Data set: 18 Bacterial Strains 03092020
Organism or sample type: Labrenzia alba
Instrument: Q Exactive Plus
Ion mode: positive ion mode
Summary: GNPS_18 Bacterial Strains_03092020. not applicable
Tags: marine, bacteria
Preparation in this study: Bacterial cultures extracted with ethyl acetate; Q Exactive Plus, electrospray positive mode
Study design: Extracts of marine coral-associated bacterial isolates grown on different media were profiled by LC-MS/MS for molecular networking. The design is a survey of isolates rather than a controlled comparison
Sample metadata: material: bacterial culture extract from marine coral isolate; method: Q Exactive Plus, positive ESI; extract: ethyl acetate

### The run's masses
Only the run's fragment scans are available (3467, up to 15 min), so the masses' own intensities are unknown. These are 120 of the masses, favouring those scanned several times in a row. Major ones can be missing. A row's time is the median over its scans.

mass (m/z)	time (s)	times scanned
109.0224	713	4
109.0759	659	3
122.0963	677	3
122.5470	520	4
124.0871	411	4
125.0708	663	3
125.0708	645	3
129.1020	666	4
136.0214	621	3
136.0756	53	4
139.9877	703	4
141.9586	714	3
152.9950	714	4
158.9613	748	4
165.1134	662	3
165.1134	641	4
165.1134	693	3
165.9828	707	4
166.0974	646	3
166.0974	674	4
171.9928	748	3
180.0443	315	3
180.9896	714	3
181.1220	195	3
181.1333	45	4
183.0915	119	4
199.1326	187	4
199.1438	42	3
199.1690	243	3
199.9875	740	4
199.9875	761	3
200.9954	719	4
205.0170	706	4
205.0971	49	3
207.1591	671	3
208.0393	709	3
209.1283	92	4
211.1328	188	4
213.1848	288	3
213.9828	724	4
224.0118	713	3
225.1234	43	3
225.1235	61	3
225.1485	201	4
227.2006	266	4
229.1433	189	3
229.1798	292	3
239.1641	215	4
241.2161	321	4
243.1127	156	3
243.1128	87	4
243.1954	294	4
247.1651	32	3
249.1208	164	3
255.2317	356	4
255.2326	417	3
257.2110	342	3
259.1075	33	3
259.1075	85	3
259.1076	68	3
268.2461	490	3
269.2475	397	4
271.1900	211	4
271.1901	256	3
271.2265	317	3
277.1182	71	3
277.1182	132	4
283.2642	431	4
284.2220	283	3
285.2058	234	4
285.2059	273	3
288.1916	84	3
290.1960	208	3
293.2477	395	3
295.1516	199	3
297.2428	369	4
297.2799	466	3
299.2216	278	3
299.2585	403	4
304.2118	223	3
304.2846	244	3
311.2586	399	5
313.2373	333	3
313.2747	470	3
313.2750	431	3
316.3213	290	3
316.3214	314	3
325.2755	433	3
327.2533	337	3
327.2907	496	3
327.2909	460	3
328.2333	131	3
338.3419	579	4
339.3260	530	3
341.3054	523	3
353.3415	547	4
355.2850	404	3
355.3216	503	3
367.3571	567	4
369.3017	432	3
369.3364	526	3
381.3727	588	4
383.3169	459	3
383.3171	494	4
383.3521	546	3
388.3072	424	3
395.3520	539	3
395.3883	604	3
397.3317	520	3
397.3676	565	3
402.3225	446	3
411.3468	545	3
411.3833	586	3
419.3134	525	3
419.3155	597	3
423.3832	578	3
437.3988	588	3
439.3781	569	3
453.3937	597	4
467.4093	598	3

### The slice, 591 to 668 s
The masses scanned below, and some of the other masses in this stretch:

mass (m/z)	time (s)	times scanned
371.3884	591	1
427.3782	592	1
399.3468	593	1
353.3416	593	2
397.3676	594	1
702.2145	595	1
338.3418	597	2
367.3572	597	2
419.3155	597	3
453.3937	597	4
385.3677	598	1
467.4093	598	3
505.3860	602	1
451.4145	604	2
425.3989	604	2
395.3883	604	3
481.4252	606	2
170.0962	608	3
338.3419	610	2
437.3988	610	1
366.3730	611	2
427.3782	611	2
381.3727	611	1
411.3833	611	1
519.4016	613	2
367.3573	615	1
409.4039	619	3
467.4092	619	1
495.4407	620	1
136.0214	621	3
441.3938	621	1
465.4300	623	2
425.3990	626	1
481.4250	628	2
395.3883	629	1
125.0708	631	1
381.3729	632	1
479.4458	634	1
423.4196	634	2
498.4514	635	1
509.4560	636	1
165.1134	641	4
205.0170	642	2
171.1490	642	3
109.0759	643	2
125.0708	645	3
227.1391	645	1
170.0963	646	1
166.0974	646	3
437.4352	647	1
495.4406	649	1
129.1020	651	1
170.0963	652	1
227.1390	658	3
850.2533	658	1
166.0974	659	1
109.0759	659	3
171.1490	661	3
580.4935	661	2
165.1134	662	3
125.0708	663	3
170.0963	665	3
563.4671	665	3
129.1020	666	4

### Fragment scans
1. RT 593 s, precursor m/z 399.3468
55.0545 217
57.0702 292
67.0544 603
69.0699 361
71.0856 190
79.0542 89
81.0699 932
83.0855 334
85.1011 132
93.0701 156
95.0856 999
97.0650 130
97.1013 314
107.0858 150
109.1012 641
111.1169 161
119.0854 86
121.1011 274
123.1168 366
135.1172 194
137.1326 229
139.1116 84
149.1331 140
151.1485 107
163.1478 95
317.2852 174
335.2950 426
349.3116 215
Tentatively Tetracosanedioic acid, O=C(O)CCCCCCCCCCCCCCCCCCCCCCC(=O)O or a related isomer (C24H46O4, [M+H]+). (p = 0.52).
Fragment ions:
m/z 349.3116 C23H41O2+
m/z 335.2950 C22H39O2+
m/z 317.2852 C22H37O+
m/z 163.1478 C12H19+
m/z 151.1485 C11H19+
m/z 149.1331 C11H17+
m/z 139.1116 C9H15O+
m/z 137.1326 C10H17+
m/z 135.1172 C10H15+
m/z 123.1168 C9H15+
m/z 121.1011 C9H13+
m/z 119.0854 C9H11+
m/z 111.1169 C8H15+
m/z 109.1012 C8H13+
m/z 107.0858 C8H11+
m/z 97.1013 C7H13+
m/z 97.0650 C6H9O+
m/z 95.0856 C7H11+
m/z 93.0701 C7H9+
m/z 85.1011 C6H13+
m/z 83.0855 C6H11+
m/z 81.0699 C6H9+
m/z 79.0542 C6H7+
m/z 71.0856 C5H11+
m/z 69.0699 C5H9+
m/z 67.0544 C5H7+
m/z 57.0702 C4H9+
m/z 55.0545 C4H7+
Candidates for C24H46O4 [M+H]+, with the chance of each:
Tetracosanedioic acid, O=C(O)CCCCCCCCCCCCCCCCCCCCCCC(=O)O, p=0.30
other, p=0.70

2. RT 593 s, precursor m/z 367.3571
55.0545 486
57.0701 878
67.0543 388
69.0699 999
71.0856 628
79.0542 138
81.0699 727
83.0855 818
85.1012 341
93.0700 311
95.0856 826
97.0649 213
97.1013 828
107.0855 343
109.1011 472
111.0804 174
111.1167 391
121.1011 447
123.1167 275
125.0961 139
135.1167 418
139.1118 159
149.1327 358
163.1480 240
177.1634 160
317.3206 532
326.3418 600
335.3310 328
Ion formula C24H47O2+; adduct and structure open. (p = 1.00).
Fragment ions:
m/z 335.3310 C23H43O+ (loss of CH4O)
m/z 317.3206 C23H41+
m/z 177.1634 C13H21+
m/z 163.1480 C12H19+
m/z 149.1327 C11H17+
m/z 139.1118 C9H15O+
m/z 135.1167 C10H15+
m/z 125.0961 C8H13O+
m/z 123.1167 C9H15+
m/z 121.1011 C9H13+
m/z 111.1167 C8H15+
m/z 111.0804 C7H11O+
m/z 109.1011 C8H13+
m/z 107.0855 C8H11+
m/z 97.1013 C7H13+
m/z 97.0649 C6H9O+
m/z 95.0856 C7H11+
m/z 93.0700 C7H9+
m/z 85.1012 C6H13+
m/z 83.0855 C6H11+
m/z 81.0699 C6H9+
m/z 79.0542 C6H7+
m/z 71.0856 C5H11+
m/z 69.0699 C5H9+
m/z 67.0543 C5H7+
m/z 57.0701 C4H9+
m/z 55.0545 C4H7+

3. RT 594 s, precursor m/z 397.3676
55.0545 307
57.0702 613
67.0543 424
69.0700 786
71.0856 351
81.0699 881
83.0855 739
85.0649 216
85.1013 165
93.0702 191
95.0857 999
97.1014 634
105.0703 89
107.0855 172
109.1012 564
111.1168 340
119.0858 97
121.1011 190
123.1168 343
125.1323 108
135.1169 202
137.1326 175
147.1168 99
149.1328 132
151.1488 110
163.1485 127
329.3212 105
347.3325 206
Ion formula C25H49O3+; adduct and structure open. (p = 1.00).
Fragment ions:
m/z 347.3325 C24H43O+
m/z 329.3212 C24H41+
m/z 163.1485 C12H19+
m/z 151.1488 C11H19+
m/z 149.1328 C11H17+
m/z 147.1168 C11H15+
m/z 137.1326 C10H17+
m/z 135.1169 C10H15+
m/z 125.1323 C9H17+
m/z 123.1168 C9H15+
m/z 121.1011 C9H13+
m/z 119.0858 C9H11+
m/z 111.1168 C8H15+
m/z 109.1012 C8H13+
m/z 107.0855 C8H11+
m/z 105.0703 C8H9+
m/z 97.1014 C7H13+
m/z 95.0857 C7H11+
m/z 93.0702 C7H9+
m/z 85.1013 C6H13+
m/z 85.0649 C5H9O+
m/z 83.0855 C6H11+
m/z 81.0699 C6H9+
m/z 71.0856 C5H11+
m/z 69.0700 C5H9+
m/z 67.0543 C5H7+
m/z 57.0702 C4H9+
m/z 55.0545 C4H7+

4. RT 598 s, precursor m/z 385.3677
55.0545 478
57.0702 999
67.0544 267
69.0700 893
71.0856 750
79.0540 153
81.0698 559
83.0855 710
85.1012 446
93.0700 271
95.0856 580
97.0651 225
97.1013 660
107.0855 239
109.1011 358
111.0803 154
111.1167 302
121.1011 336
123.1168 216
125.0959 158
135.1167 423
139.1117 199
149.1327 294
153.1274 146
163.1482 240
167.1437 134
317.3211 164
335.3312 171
Ion C24H49O3+, likely [M+H]+ of C24H48O3; structure open. (p = 0.99).
Fragment ions:
m/z 335.3312 C23H43O+
m/z 317.3211 C23H41+
m/z 167.1437 C11H19O+
m/z 163.1482 C12H19+
m/z 153.1274 C10H17O+
m/z 149.1327 C11H17+
m/z 139.1117 C9H15O+
m/z 135.1167 C10H15+
m/z 125.0959 C8H13O+
m/z 123.1168 C9H15+
m/z 121.1011 C9H13+
m/z 111.1167 C8H15+
m/z 111.0803 C7H11O+
m/z 109.1011 C8H13+
m/z 107.0855 C8H11+
m/z 97.1013 C7H13+
m/z 97.0651 C6H9O+
m/z 95.0856 C7H11+
m/z 93.0700 C7H9+
m/z 85.1012 C6H13+
m/z 83.0855 C6H11+
m/z 81.0698 C6H9+
m/z 79.0540 C6H7+
m/z 71.0856 C5H11+
m/z 69.0700 C5H9+
m/z 67.0544 C5H7+
m/z 57.0702 C4H9+
m/z 55.0545 C4H7+

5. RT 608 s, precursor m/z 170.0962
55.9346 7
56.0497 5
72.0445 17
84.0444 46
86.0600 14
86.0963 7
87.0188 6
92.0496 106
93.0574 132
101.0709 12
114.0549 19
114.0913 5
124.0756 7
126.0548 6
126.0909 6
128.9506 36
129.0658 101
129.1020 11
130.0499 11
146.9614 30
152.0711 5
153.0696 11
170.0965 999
Ion formula C12H12N+; adduct and structure open.

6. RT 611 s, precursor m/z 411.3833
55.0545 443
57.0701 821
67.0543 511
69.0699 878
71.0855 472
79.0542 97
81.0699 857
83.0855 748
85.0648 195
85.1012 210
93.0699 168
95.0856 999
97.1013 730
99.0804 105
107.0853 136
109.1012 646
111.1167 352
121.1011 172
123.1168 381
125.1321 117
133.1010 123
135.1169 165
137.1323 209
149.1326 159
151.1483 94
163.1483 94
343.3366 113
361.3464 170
Tentatively the lipid FA 26:1;O (C26H50O3, [M+H]+). (p = 0.53).
Fragment ions:
m/z 361.3464 C25H45O+
m/z 343.3366 C25H43+
m/z 163.1483 C12H19+
m/z 151.1483 C11H19+
m/z 149.1326 C11H17+
m/z 137.1323 C10H17+
m/z 135.1169 C10H15+
m/z 133.1010 C10H13+
m/z 125.1321 C9H17+
m/z 123.1168 C9H15+
m/z 121.1011 C9H13+
m/z 111.1167 C8H15+
m/z 109.1012 C8H13+
m/z 107.0853 C8H11+
m/z 99.0804 C6H11O+
m/z 97.1013 C7H13+
m/z 95.0856 C7H11+
m/z 93.0699 C7H9+
m/z 85.1012 C6H13+
m/z 85.0648 C5H9O+
m/z 83.0855 C6H11+
m/z 81.0699 C6H9+
m/z 79.0542 C6H7+
m/z 71.0855 C5H11+
m/z 69.0699 C5H9+
m/z 67.0543 C5H7+
m/z 57.0701 C4H9+
m/z 55.0545 C4H7+

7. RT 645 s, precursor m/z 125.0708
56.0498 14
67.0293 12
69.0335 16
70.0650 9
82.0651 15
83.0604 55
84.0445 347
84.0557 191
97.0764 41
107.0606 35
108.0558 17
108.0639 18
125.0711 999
Ion formula C6H9N2O+; adduct and structure open. (p = 1.00).
Fragment ions:
m/z 125.0711 C6H9N2O+ precursor
m/z 107.0606 C6H7N2+ (loss of H2O)
m/z 97.0764 C5H9N2+ (loss of CO)
m/z 84.0445 C4H6NO+ (loss of C2H3N)
m/z 83.0604 C4H7N2+ (loss of C2H2O)
m/z 82.0651 C5H8N+ (loss of HNCO)
m/z 69.0335 C4H5O+ (loss of C2H4N2)
m/z 56.0498 C3H6N+ (loss of C3H3NO)

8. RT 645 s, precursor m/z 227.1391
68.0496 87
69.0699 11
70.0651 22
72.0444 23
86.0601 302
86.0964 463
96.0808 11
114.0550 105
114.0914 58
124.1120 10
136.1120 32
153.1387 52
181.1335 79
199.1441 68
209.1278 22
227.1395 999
Ion C11H19N2O3+, likely [M+H]+ of C11H18N2O3; structure open. (p = 0.96). Likely class: Carboxylic acids and derivatives.
Fragment ions:
m/z 227.1395 C11H19N2O3+ precursor
m/z 209.1278 C11H17N2O2+ (loss of H2O)
m/z 199.1441 C10H19N2O2+ (loss of CO)
m/z 181.1335 C10H17N2O+ (loss of CH2O2)
m/z 153.1387 C9H17N2+ (loss of C2H2O3)
m/z 136.1120 C9H14N+ (loss of C2H5NO3)
m/z 114.0914 C6H12NO+ (loss of C5H7NO2)
m/z 114.0550 C5H8NO2+ (loss of C6H11NO)
m/z 86.0964 C5H12N+ (loss of C6H7NO3)
m/z 86.0601 C4H8NO+ (loss of C7H11NO2)
m/z 72.0444 C3H6NO+ (loss of C8H13NO2)
m/z 70.0651 C4H8N+ (loss of C7H11NO3)
m/z 68.0496 C4H6N+ (loss of C7H13NO3)
Candidates for C11H18N2O3 [M+H]+, with the chance of each:
CC(C)CC1NC(=O)C2C(O)CCN2C1=O, p=0.27
cyclo(L-Leu-L-4-Hyp), CC(C)CC1NC(=O)C2CC(O)CN2C1=O, p=0.12
cyclo(2-Hydroxy-Pro-Leu), CC(C)CC1NC(=O)C2(O)CCCN2C1=O, p=0.09
CCC(C)C1NC(=O)C2C(O)CCN2C1=O, p=0.06
CC(C)CC1N=C(O)C2CCC(O)N2C1=O, p=0.06
other, p=0.40

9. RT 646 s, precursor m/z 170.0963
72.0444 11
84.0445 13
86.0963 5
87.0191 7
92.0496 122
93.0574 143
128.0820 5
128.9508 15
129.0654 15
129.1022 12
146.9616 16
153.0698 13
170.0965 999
Ion formula C12H12N+; adduct and structure open. (p = 1.00). Likely class: Benzene and substituted derivatives.
Fragment ions:
m/z 170.0965 C12H12N+ precursor
m/z 153.0698 C12H9+ (loss of NH3)
m/z 93.0574 C6H7N+•
m/z 92.0496 C6H6N+ (loss of C6H6)

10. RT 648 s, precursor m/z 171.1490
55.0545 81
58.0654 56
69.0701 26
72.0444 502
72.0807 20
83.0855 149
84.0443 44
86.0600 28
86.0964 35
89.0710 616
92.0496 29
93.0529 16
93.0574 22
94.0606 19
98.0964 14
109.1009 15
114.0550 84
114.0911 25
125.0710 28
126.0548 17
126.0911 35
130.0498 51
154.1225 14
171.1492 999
Ion C9H19N2O+, likely [M+H]+ of C9H18N2O; structure open. (p = 0.92).
Fragment ions:
m/z 171.1492 C9H19N2O+ precursor
m/z 126.0911 C7H12NO+ (loss of C2H7N)
m/z 114.0911 C6H12NO+ (loss of C3H7N)
m/z 92.0496 C6H6N+
m/z 89.0710 C3H9N2O+ (loss of C6H10)
m/z 86.0964 C5H12N+ (loss of C4H7NO)
m/z 86.0600 C4H8NO+ (loss of C5H11N)
m/z 84.0443 C4H6NO+ (loss of C5H13N)
m/z 83.0855 C6H11+ (loss of C3H8N2O)
m/z 72.0444 C3H6NO+ (loss of C6H13N)
m/z 69.0701 C5H9+ (loss of C4H10N2O)
m/z 58.0654 C3H8N+ (loss of C6H11NO)
m/z 55.0545 C4H7+ (loss of C5H12N2O)
Candidates for C9H18N2O [M+H]+, with the chance of each:
3-Cyclohexyl-1,1-dimethylurea, CN(C)C(=O)NC1CCCCC1, p=0.37
other, p=0.63

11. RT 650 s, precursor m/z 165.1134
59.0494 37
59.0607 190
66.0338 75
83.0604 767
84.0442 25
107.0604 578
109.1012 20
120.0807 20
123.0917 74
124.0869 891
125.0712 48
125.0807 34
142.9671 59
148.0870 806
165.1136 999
Ion formula C8H13N4+; adduct and structure open. (p = 1.00).
Fragment ions:
m/z 165.1136 C8H13N4+ precursor
m/z 148.0870 C8H10N3+ (loss of NH3)
m/z 124.0869 C6H10N3+ (loss of C2H3N)
m/z 123.0917 C7H11N2+ (loss of CH2N2)
m/z 107.0604 C6H7N2+ (loss of C2H6N2)
m/z 83.0604 C4H7N2+ (loss of C4H6N2)
m/z 66.0338 C4H4N+ (loss of C4H9N3)
m/z 59.0607 C2H7N2+ (loss of C6H6N2)

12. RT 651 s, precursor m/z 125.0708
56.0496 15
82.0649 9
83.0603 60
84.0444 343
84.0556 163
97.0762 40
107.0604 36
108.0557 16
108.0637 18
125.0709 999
Ion formula C6H9N2O+; adduct and structure open. (p = 1.00).
Fragment ions:
m/z 125.0709 C6H9N2O+ precursor
m/z 107.0604 C6H7N2+ (loss of H2O)
m/z 97.0762 C5H9N2+ (loss of CO)
m/z 84.0444 C4H6NO+ (loss of C2H3N)
m/z 83.0603 C4H7N2+ (loss of C2H2O)
m/z 56.0496 C3H6N+ (loss of C3H3NO)

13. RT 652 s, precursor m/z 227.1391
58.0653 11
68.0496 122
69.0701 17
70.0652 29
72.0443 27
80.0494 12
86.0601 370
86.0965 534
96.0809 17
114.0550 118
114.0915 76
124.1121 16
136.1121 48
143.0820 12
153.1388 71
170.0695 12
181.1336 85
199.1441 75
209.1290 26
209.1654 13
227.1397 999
Putatively cyclo(L-Leu-L-4-Hyp) (C11H18N2O3, [M+H]+): CC(C)CC1NC(=O)C2CC(O)CN2C1=O No standard was run, so an isomer is possible.
Fragment ions:
m/z 227.1397 C11H19N2O3+ precursor
m/z 199.1441 C10H19N2O2+ (loss of CO)
m/z 181.1336 C10H17N2O+ (loss of CH2O2)
m/z 153.1388 C9H17N2+ (loss of C2H2O3)
m/z 143.0820 C6H11N2O2+ (loss of C5H8O)
m/z 136.1121 C9H14N+ (loss of C2H5NO3)
m/z 114.0915 C6H12NO+ (loss of C5H7NO2)
m/z 114.0550 C5H8NO2+ (loss of C6H11NO)
m/z 86.0965 C5H12N+ (loss of C6H7NO3)
m/z 86.0601 C4H8NO+ (loss of C7H11NO2)
m/z 68.0496 C4H6N+ (loss of C7H13NO3)

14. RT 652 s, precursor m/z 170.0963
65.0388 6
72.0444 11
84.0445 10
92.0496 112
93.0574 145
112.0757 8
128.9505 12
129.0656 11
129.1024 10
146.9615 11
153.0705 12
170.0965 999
Ion formula C12H12N+; adduct and structure open. (p = 1.00).
Fragment ions:
m/z 170.0965 C12H12N+ precursor
m/z 153.0705 C12H9+ (loss of NH3)
m/z 93.0574 C6H7N+•
m/z 92.0496 C6H6N+ (loss of C6H6)
m/z 65.0388 C5H5+ (loss of C7H7N)

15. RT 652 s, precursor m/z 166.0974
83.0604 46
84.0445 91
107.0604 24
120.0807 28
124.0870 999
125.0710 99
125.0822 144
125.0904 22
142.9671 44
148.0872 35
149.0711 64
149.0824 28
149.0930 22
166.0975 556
Ion C8H12N3O+, likely [M+H]+ of C8H11N3O; structure open. (p = 0.88).
Fragment ions:
m/z 166.0975 C8H12N3O+ precursor
m/z 149.0711 C8H9N2O+ (loss of NH3)
m/z 125.0710 C6H9N2O+ (loss of C2H3N)
m/z 124.0870 C6H10N3+ (loss of C2H2O)
m/z 84.0445 C4H6NO+ (loss of C4H6N2)
m/z 83.0604 C4H7N2+ (loss of C4H5NO)
Candidates for C8H11N3O [M+H]+, with the chance of each:
N-(2,5-dimethylpyrimidin-4-yl)acetamide, CC(=O)Nc1nc(C)ncc1C (in silico), p=0.09
CC(=O)Nc1cnc(C)nc1C (in silico), p=0.04
CC(=O)Nc1nc(C)cnc1C (in silico), p=0.04
other, p=0.83

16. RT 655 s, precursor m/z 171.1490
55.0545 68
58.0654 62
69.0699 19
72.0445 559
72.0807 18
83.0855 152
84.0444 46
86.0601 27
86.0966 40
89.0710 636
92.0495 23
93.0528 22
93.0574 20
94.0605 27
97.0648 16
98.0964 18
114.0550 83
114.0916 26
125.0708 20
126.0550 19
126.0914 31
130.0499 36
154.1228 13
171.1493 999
Ion C9H19N2O+, likely [M+H]+ of C9H18N2O; structure open. (p = 0.92).
Fragment ions:
m/z 171.1493 C9H19N2O+ precursor
m/z 126.0914 C7H12NO+ (loss of C2H7N)
m/z 114.0916 C6H12NO+ (loss of C3H7N)
m/z 89.0710 C3H9N2O+ (loss of C6H10)
m/z 86.0966 C5H12N+ (loss of C4H7NO)
m/z 86.0601 C4H8NO+ (loss of C5H11N)
m/z 84.0444 C4H6NO+ (loss of C5H13N)
m/z 83.0855 C6H11+ (loss of C3H8N2O)
m/z 72.0445 C3H6NO+ (loss of C6H13N)
m/z 58.0654 C3H8N+ (loss of C6H11NO)
m/z 55.0545 C4H7+ (loss of C5H12N2O)
Candidates for C9H18N2O [M+H]+, with the chance of each:
3-Cyclohexyl-1,1-dimethylurea, CN(C)C(=O)NC1CCCCC1, p=0.37
other, p=0.63

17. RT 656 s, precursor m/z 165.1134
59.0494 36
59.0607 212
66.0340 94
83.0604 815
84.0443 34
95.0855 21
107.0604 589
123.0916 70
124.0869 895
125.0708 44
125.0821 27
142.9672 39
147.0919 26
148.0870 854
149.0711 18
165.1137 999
Ion formula C8H13N4+; adduct and structure open. (p = 1.00).
Fragment ions:
m/z 165.1137 C8H13N4+ precursor
m/z 148.0870 C8H10N3+ (loss of NH3)
m/z 124.0869 C6H10N3+ (loss of C2H3N)
m/z 123.0916 C7H11N2+ (loss of CH2N2)
m/z 107.0604 C6H7N2+ (loss of C2H6N2)
m/z 83.0604 C4H7N2+ (loss of C4H6N2)
m/z 66.0340 C4H4N+ (loss of C4H9N3)
m/z 59.0607 C2H7N2+ (loss of C6H6N2)

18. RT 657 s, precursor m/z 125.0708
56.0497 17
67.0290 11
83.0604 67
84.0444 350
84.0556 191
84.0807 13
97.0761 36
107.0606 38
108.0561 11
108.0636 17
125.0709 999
Ion formula C6H9N2O+; adduct and structure open. (p = 1.00).
Fragment ions:
m/z 125.0709 C6H9N2O+ precursor
m/z 107.0606 C6H7N2+ (loss of H2O)
m/z 97.0761 C5H9N2+ (loss of CO)
m/z 84.0444 C4H6NO+ (loss of C2H3N)
m/z 83.0604 C4H7N2+ (loss of C2H2O)
m/z 56.0497 C3H6N+ (loss of C3H3NO)

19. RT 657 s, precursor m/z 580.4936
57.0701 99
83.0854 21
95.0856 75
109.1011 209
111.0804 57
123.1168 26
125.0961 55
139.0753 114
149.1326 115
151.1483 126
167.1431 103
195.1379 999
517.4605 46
Ion C35H66NO5+, likely [M+NH4]+ of C35H62O5; structure open. (p = 0.76).
Fragment ions:
m/z 517.4605 C34H61O3+ (loss of CH5NO2)
m/z 195.1379 C12H19O2+
m/z 167.1431 C11H19O+
m/z 151.1483 C11H19+
m/z 149.1326 C11H17+
m/z 139.0753 C8H11O2+
m/z 125.0961 C8H13O+
m/z 111.0804 C7H11O+
m/z 109.1011 C8H13+
m/z 95.0856 C7H11+
m/z 57.0701 C4H9+

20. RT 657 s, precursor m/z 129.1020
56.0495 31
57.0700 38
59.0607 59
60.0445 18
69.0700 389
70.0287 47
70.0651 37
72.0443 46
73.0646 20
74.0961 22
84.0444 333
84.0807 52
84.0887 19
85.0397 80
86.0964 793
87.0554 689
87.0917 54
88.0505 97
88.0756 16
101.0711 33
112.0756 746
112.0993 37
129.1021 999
Ion C6H13N2O+, likely [M+H]+ of C6H12N2O; structure open. (p = 0.88).
Fragment ions:
m/z 129.1021 C6H13N2O+ precursor
m/z 112.0756 C6H10NO+ (loss of NH3)
m/z 101.0711 C4H9N2O+ (loss of C2H4)
m/z 87.0917 C4H11N2+ (loss of C2H2O)
m/z 87.0554 C3H7N2O+ (loss of C3H6)
m/z 86.0964 C5H12N+ (loss of HNCO)
m/z 85.0397 C3H5N2O+ (loss of C3H8)
m/z 84.0807 C5H10N+ (loss of CH3NO)
m/z 84.0444 C4H6NO+ (loss of C2H7N)
m/z 72.0443 C3H6NO+ (loss of C3H7N)
m/z 70.0651 C4H8N+ (loss of C2H5NO)
m/z 70.0287 C3H4NO+ (loss of C3H9N)
m/z 69.0700 C5H9+ (loss of CH4N2O)
m/z 59.0607 C2H7N2+ (loss of C4H6O)
m/z 57.0700 C4H9+ (loss of C2H4N2O)
Candidates for C6H12N2O [M+H]+, with the chance of each:
pent-1-enylurea, CCCC=CNC(N)=O, p=0.15
piperidine-1-carboxamide, NC(=O)N1CCCCC1, p=0.09
2-imino-4-methylpentanamide, CC(C)CC(=N)C(N)=O, p=0.04
other, p=0.72

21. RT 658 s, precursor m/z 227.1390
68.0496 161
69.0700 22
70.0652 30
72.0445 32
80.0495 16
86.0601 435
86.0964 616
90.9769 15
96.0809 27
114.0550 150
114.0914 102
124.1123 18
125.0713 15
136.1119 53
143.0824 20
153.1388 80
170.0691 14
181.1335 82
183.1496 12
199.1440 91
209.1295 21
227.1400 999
Neutral formula C11H18N2O3 ([M+H]+); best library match cyclo(L-Leu-L-4-Hyp), SMILES OC1CC2C(=O)NC(CC(C)C)C(=O)N2C1. A positional isomer or stereoisomer could give the same spectrum.
Fragment ions:
m/z 227.1400 C11H19N2O3+ precursor
m/z 199.1440 C10H19N2O2+ (loss of CO)
m/z 183.1496 C10H19N2O+ (loss of CO2)
m/z 181.1335 C10H17N2O+ (loss of CH2O2)
m/z 153.1388 C9H17N2+ (loss of C2H2O3)
m/z 143.0824 C6H11N2O2+ (loss of C5H8O)
m/z 136.1119 C9H14N+ (loss of C2H5NO3)
m/z 124.1123 C8H14N+ (loss of C3H5NO3)
m/z 114.0914 C6H12NO+ (loss of C5H7NO2)
m/z 114.0550 C5H8NO2+ (loss of C6H11NO)
m/z 86.0964 C5H12N+ (loss of C6H7NO3)
m/z 86.0601 C4H8NO+ (loss of C7H11NO2)
m/z 80.0495 C5H6N+ (loss of C6H13NO3)
m/z 72.0445 C3H6NO+ (loss of C8H13NO2)
m/z 68.0496 C4H6N+ (loss of C7H13NO3)

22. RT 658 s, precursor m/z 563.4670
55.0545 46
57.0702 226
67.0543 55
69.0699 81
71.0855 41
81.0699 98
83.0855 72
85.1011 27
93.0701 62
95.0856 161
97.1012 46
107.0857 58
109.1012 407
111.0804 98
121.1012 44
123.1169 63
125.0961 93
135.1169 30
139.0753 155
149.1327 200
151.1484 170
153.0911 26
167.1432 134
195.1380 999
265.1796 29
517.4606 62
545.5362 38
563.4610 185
Comes out with scan 19, and together they fit one molecule, C35H62O5, as [M+NH4]+ there and [M+H]+ here. The ion is then C35H63O5+.
Fragment ions:
m/z 563.4610 C35H63O5+ precursor
m/z 517.4606 C34H61O3+ (loss of CH2O2)
m/z 195.1380 C12H19O2+
m/z 167.1432 C11H19O+
m/z 151.1484 C11H19+
m/z 149.1327 C11H17+
m/z 139.0753 C8H11O2+
m/z 125.0961 C8H13O+
m/z 123.1169 C9H15+
m/z 121.1012 C9H13+
m/z 111.0804 C7H11O+
m/z 109.1012 C8H13+
m/z 107.0857 C8H11+
m/z 97.1012 C7H13+
m/z 95.0856 C7H11+
m/z 93.0701 C7H9+
m/z 83.0855 C6H11+
m/z 81.0699 C6H9+
m/z 71.0855 C5H11+
m/z 69.0699 C5H9+
m/z 67.0543 C5H7+
m/z 57.0702 C4H9+
m/z 55.0545 C4H7+

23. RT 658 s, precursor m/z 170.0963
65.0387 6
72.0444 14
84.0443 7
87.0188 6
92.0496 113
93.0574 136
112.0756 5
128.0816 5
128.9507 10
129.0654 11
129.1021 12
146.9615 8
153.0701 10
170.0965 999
Ion formula C12H12N+; adduct and structure open. (p = 1.00).
Fragment ions:
m/z 170.0965 C12H12N+ precursor
m/z 153.0701 C12H9+ (loss of NH3)
m/z 93.0574 C6H7N+•
m/z 92.0496 C6H6N+ (loss of C6H6)
m/z 65.0387 C5H5+ (loss of C7H7N)

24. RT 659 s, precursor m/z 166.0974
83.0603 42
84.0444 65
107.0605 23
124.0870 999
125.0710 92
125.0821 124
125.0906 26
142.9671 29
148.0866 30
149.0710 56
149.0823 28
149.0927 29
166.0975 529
Ion C8H12N3O+, likely [M+H]+ of C8H11N3O; structure open. (p = 0.88).
Fragment ions:
m/z 166.0975 C8H12N3O+ precursor
m/z 149.0710 C8H9N2O+ (loss of NH3)
m/z 125.0710 C6H9N2O+ (loss of C2H3N)
m/z 124.0870 C6H10N3+ (loss of C2H2O)
m/z 84.0444 C4H6NO+ (loss of C4H6N2)
m/z 83.0603 C4H7N2+ (loss of C4H5NO)
Candidates for C8H11N3O [M+H]+, with the chance of each:
N-(2,5-dimethylpyrimidin-4-yl)acetamide, CC(=O)Nc1nc(C)ncc1C (in silico), p=0.09
CC(=O)Nc1cnc(C)nc1C (in silico), p=0.04
CC(=O)Nc1nc(C)cnc1C (in silico), p=0.04
other, p=0.83

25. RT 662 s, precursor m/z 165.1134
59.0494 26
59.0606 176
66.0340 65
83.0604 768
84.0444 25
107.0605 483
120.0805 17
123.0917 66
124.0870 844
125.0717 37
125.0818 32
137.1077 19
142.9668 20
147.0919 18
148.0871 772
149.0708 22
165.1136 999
Ion formula C8H13N4+; adduct and structure open. (p = 1.00).
Fragment ions:
m/z 165.1136 C8H13N4+ precursor
m/z 148.0871 C8H10N3+ (loss of NH3)
m/z 124.0870 C6H10N3+ (loss of C2H3N)
m/z 123.0917 C7H11N2+ (loss of CH2N2)
m/z 107.0605 C6H7N2+ (loss of C2H6N2)
m/z 83.0604 C4H7N2+ (loss of C4H6N2)
m/z 66.0340 C4H4N+ (loss of C4H9N3)
m/z 59.0606 C2H7N2+ (loss of C6H6N2)

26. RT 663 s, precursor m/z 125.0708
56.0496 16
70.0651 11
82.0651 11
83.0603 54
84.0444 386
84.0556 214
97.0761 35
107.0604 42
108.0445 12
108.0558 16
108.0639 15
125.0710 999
Ion formula C6H9N2O+; adduct and structure open. (p = 1.00).
Fragment ions:
m/z 125.0710 C6H9N2O+ precursor
m/z 107.0604 C6H7N2+ (loss of H2O)
m/z 97.0761 C5H9N2+ (loss of CO)
m/z 84.0444 C4H6NO+ (loss of C2H3N)
m/z 83.0603 C4H7N2+ (loss of C2H2O)
m/z 56.0496 C3H6N+ (loss of C3H3NO)

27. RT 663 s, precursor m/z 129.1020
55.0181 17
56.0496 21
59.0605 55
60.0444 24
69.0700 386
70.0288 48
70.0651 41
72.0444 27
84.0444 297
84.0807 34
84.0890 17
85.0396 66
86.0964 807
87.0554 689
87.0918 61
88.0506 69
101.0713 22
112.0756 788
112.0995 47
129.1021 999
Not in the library, but it fragments like C3 1 N-Acyl Cadaverine (C=CC(=O)NCCCCCN) offset by -28.0313 = -C2H4. That gives C6H12N2O ([M+H]+). The link is tentative.
Fragment ions:
m/z 129.1021 C6H13N2O+ precursor
m/z 112.0756 C6H10NO+ (loss of NH3)
m/z 86.0964 C5H12N+ (loss of HNCO)
m/z 84.0807 C5H10N+ (loss of CH3NO)
m/z 84.0444 C4H6NO+ (loss of C2H7N)
m/z 72.0444 C3H6NO+ (loss of C3H7N)
m/z 70.0651 C4H8N+ (loss of C2H5NO)
m/z 69.0700 C5H9+ (loss of CH4N2O)
m/z 56.0496 C3H6N+ (loss of C3H7NO)
m/z 55.0181 C3H3O+ (loss of C3H10N2)

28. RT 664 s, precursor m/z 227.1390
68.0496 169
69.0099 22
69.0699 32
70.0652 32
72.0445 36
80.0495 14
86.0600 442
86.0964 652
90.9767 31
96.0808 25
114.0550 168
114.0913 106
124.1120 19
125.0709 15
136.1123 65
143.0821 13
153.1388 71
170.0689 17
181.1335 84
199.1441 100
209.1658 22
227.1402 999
Neutral formula C11H18N2O3 ([M+H]+); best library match cyclo(L-Leu-L-4-Hyp), SMILES CC(C)CC1NC(=O)C2CC(O)CN2C1=O. Stereochemistry is not determined.
Fragment ions:
m/z 227.1402 C11H19N2O3+ precursor
m/z 199.1441 C10H19N2O2+ (loss of CO)
m/z 181.1335 C10H17N2O+ (loss of CH2O2)
m/z 153.1388 C9H17N2+ (loss of C2H2O3)
m/z 143.0821 C6H11N2O2+ (loss of C5H8O)
m/z 136.1123 C9H14N+ (loss of C2H5NO3)
m/z 114.0913 C6H12NO+ (loss of C5H7NO2)
m/z 114.0550 C5H8NO2+ (loss of C6H11NO)
m/z 86.0964 C5H12N+ (loss of C6H7NO3)
m/z 86.0600 C4H8NO+ (loss of C7H11NO2)
m/z 68.0496 C4H6N+ (loss of C7H13NO3)

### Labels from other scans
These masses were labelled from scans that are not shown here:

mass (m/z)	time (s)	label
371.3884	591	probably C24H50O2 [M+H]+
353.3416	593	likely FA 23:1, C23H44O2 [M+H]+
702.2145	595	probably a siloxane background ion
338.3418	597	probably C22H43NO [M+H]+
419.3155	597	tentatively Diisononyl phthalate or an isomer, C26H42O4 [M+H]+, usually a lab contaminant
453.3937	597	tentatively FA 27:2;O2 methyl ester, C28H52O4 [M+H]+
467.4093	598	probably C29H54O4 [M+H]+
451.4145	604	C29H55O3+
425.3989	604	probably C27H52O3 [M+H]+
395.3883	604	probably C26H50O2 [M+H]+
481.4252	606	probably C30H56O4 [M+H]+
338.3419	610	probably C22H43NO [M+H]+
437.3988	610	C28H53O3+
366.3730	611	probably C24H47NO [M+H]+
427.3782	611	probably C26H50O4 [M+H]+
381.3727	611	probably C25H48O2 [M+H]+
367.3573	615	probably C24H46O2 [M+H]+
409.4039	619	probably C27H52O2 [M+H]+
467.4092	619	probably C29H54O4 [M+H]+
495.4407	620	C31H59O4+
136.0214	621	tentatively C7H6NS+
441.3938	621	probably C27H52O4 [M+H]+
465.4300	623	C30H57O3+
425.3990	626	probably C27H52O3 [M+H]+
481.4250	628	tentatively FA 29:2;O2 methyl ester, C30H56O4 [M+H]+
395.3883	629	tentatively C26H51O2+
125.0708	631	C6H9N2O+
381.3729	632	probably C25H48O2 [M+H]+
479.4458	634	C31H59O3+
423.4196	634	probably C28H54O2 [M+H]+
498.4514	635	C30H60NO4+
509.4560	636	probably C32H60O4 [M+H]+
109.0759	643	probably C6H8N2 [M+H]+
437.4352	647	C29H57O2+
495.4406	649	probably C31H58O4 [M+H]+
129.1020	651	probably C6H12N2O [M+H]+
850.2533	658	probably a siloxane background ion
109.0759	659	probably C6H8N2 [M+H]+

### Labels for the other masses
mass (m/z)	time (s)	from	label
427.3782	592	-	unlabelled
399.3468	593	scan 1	tentatively Tetracosanedioic acid or an isomer, C24H46O4 [M+H]+
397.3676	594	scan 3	C25H49O3+
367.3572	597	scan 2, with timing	probably [M+H-H2O]+ of the molecule that gives 385.3677 (C24H48O3)
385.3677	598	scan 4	probably C24H48O3 [M+H]+
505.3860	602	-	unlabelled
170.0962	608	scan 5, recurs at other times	probably C12H12N+ (perhaps background, or a peak's tail)
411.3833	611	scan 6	tentatively FA 26:1;O, C26H50O3 [M+H]+
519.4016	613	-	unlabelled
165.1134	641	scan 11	C8H13N4+
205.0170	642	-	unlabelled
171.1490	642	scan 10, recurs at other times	probably C9H18N2O [M+H]+ (perhaps background, or a peak's tail)
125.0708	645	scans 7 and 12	C6H9N2O+
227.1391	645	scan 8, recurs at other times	probably C11H18N2O3 [M+H]+ (perhaps background, or a peak's tail)
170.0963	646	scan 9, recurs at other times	C12H12N+ (perhaps background, or a peak's tail)
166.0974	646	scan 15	probably C8H11N3O [M+H]+
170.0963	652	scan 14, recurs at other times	C12H12N+ (perhaps background, or a peak's tail)
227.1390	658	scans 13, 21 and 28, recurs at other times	putatively cyclo(L-Leu-L-4-Hyp) or an isomer, C11H18N2O3 [M+H]+ (perhaps background, or a peak's tail)
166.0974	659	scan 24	probably C8H11N3O [M+H]+
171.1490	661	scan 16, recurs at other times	probably C9H18N2O [M+H]+ (perhaps background, or a peak's tail)
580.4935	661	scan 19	probably C35H62O5 [M+NH4]+
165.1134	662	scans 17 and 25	C8H13N4+
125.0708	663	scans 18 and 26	C6H9N2O+
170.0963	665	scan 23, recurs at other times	C12H12N+ (perhaps background, or a peak's tail)
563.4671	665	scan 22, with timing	probably [M+H]+ of the molecule that gives 580.4935 (C35H62O5)
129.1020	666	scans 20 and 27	probably C6H12N2O [M+H]+

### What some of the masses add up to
- At 598 s, 2 masses probably come from one molecule, C24H48O3: 385.3677 [M+H]+ and 367.3572 [M+H-H2O]+.
- At 661 s, 2 masses probably come from one molecule, C35H62O5: 580.4935 [M+NH4]+ and 563.4671 [M+H]+.